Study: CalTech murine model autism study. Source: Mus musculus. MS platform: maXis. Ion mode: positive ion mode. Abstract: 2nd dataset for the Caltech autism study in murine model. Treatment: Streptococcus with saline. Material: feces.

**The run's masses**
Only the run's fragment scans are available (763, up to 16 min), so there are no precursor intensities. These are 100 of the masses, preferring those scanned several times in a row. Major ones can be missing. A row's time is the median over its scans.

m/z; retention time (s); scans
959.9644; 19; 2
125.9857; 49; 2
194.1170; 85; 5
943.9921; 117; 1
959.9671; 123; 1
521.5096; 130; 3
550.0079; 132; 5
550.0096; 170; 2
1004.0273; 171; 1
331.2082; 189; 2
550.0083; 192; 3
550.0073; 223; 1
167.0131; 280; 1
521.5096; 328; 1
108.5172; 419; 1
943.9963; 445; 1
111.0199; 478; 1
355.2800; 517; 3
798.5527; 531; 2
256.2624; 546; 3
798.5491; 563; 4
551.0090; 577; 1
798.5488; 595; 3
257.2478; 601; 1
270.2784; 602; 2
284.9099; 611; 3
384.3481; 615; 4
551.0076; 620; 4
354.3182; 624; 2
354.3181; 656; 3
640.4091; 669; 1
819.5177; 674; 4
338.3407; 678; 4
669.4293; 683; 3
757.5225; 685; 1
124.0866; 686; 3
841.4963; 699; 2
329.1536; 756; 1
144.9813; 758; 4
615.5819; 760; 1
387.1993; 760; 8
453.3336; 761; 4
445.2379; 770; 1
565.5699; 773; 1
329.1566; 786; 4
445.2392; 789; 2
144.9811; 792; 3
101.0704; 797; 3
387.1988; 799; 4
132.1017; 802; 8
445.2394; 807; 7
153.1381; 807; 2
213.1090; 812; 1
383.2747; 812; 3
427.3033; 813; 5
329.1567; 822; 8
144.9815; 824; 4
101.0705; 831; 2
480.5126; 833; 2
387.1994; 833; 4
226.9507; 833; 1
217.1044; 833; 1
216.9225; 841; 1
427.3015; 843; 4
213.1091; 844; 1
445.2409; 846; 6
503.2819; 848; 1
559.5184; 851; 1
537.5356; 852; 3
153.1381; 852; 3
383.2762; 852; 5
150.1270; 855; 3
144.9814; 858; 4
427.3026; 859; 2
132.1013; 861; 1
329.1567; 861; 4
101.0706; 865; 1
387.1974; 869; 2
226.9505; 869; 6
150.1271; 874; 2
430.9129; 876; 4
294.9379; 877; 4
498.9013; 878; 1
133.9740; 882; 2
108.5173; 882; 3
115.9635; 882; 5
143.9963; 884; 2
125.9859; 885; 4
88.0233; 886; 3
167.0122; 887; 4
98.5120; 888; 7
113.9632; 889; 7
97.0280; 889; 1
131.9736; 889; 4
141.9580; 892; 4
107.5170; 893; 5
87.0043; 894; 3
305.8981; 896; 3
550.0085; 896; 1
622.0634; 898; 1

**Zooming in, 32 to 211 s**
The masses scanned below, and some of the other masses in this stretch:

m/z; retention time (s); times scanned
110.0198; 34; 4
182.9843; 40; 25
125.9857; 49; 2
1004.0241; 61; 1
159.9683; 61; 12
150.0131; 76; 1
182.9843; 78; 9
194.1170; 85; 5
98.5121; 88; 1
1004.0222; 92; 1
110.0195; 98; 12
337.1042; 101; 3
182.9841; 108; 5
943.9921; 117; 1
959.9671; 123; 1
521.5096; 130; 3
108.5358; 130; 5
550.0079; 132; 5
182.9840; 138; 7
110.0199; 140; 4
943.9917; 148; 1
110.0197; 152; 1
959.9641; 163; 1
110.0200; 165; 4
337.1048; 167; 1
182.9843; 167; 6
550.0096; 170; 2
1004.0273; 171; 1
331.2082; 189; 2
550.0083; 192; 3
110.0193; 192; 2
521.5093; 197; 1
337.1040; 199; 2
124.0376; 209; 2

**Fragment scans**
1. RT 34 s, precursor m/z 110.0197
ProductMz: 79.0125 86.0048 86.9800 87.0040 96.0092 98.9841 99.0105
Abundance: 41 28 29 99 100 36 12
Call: Reads as inorganic or metal-containing ion. A better scan would help confirm this.

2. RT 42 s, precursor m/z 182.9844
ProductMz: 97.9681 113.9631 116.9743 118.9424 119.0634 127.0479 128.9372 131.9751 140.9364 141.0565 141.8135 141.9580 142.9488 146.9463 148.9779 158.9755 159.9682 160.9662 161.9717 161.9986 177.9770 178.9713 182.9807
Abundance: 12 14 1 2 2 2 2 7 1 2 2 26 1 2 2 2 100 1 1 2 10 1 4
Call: Reads as inorganic or metal-containing ion.

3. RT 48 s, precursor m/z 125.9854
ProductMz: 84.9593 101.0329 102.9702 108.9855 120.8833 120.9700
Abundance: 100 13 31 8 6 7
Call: Reads as calcium adduct ion (CaC3H4NO2+). A better scan would help confirm this.

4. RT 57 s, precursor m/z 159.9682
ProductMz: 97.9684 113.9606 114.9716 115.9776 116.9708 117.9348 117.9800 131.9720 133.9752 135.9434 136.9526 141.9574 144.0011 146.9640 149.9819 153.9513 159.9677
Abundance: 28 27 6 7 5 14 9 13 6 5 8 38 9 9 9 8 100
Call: Reads as inorganic or metal-containing ion.

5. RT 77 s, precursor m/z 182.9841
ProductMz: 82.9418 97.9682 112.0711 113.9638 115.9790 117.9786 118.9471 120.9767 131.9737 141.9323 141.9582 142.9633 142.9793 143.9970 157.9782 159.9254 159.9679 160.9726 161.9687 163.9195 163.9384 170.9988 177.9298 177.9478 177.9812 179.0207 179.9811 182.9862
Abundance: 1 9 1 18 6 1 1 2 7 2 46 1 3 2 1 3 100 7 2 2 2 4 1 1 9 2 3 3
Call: Reads as inorganic or metal-containing ion.

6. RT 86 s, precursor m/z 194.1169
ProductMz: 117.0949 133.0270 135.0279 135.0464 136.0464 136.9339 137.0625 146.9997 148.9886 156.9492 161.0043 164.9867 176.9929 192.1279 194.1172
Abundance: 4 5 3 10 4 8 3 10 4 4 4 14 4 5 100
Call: The ion is C11H16NO2+. A better scan would help confirm this.

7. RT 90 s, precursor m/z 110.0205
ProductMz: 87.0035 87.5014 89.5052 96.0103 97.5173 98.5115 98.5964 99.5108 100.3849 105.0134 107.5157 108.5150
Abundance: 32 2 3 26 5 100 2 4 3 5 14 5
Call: Reads as inorganic or metal-containing ion. A better scan would help confirm this.

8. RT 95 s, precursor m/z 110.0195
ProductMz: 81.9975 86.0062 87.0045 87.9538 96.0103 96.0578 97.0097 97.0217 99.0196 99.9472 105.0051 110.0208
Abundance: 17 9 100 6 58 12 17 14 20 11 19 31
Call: Reads as inorganic or metal-containing ion. A better scan would help confirm this.

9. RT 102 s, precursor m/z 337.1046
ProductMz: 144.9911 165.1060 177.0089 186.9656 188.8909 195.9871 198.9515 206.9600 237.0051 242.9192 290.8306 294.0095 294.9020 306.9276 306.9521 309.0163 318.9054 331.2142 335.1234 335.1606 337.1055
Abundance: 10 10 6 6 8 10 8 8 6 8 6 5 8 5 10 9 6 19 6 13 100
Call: Tentative composition C15H18N3O4S+. What was isolated is the M+1 isotope of that ion.

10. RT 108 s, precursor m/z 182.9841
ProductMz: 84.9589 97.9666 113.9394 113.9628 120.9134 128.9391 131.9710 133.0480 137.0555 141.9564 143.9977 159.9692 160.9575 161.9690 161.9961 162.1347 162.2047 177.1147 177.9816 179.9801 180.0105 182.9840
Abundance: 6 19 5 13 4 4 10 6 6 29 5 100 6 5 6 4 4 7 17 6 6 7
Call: Reads as inorganic or metal-containing ion.

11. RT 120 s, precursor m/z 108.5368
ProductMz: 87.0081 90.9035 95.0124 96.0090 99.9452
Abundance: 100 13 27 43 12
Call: Not annotated.

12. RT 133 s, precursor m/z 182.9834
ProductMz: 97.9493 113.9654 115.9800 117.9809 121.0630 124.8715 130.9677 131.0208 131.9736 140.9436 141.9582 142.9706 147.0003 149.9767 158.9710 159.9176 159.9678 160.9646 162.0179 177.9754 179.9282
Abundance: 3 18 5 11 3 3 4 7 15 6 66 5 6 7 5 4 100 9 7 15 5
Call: Reads as inorganic or metal-containing ion.

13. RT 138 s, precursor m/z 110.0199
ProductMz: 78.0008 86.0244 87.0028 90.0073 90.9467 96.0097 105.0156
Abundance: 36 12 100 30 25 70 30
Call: Reads as inorganic or metal-containing ion. A better scan would help confirm this.

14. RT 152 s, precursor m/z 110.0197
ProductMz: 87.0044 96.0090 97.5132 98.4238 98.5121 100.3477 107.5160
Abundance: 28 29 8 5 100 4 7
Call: Reads as inorganic or metal-containing ion. A better scan would help confirm this.

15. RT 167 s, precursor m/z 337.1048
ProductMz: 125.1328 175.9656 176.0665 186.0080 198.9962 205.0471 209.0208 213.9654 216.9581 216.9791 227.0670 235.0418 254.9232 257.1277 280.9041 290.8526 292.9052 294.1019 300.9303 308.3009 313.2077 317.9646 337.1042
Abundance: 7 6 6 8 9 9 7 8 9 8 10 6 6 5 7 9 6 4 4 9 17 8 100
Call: Tentative composition C18H18NaO5+. This ion alone may not settle the call.

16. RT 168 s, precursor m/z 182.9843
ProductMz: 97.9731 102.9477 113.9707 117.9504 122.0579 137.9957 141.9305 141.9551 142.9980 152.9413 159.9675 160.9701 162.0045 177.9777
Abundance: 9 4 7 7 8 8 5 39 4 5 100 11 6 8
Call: Reads as inorganic or metal-containing ion.

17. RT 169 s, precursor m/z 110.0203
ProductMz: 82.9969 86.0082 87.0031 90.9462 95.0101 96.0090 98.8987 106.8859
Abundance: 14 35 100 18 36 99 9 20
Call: Reads as inorganic or metal-containing ion. A better scan would help confirm this.

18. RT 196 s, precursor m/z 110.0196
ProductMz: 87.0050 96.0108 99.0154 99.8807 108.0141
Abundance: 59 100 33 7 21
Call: Reads as inorganic or metal-containing ion. A better scan would help confirm this.

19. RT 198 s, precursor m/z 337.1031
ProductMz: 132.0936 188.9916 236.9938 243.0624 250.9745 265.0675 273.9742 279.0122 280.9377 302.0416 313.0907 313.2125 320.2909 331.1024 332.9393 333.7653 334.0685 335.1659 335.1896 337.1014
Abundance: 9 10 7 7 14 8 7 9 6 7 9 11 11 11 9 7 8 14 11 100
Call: Tentative composition C18H18NaO5+. This ion alone may not settle the call.

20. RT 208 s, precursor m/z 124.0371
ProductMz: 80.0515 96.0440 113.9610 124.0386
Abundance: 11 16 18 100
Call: Tentative composition C4H7NNaO2+. A better scan would help confirm this.

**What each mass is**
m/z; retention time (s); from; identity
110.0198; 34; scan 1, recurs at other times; probably an inorganic or metal-containing ion (perhaps background, or a peak's tail)
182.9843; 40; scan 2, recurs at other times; probably an inorganic or metal-containing ion (perhaps background, or a peak's tail)
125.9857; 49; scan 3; probably a calcium adduct ion
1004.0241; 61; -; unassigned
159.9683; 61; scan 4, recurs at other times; probably an inorganic or metal-containing ion (perhaps background, or a peak's tail)
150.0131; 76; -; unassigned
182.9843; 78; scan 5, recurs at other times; probably an inorganic or metal-containing ion (perhaps background, or a peak's tail)
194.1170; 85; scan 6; probably C11H16NO2+
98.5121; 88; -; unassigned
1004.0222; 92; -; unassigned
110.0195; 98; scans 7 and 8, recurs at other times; probably an inorganic or metal-containing ion (perhaps background, or a peak's tail)
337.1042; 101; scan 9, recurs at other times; perhaps an isotope peak of C15H18N3O4S+ (perhaps background, or a peak's tail)
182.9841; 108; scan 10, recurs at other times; probably an inorganic or metal-containing ion (perhaps background, or a peak's tail)
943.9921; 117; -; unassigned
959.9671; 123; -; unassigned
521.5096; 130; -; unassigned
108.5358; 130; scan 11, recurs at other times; unassigned (perhaps background, or a peak's tail)
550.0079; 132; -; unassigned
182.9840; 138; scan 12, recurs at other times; probably an inorganic or metal-containing ion (perhaps background, or a peak's tail)
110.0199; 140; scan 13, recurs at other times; probably an inorganic or metal-containing ion (perhaps background, or a peak's tail)
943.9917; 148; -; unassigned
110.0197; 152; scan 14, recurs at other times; probably an inorganic or metal-containing ion (perhaps background, or a peak's tail)
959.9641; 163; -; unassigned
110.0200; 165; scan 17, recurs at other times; probably an inorganic or metal-containing ion (perhaps background, or a peak's tail)
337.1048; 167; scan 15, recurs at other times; tentatively C18H18NaO5+ (perhaps background, or a peak's tail)
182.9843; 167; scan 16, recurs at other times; probably an inorganic or metal-containing ion (perhaps background, or a peak's tail)
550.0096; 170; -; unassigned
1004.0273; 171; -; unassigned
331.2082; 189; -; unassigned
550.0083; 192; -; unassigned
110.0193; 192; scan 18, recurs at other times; probably an inorganic or metal-containing ion (perhaps background, or a peak's tail)
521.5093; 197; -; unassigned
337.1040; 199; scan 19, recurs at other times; tentatively C18H18NaO5+ (perhaps background, or a peak's tail)
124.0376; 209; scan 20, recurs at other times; tentatively C4H7NNaO2+ (perhaps background, or a peak's tail)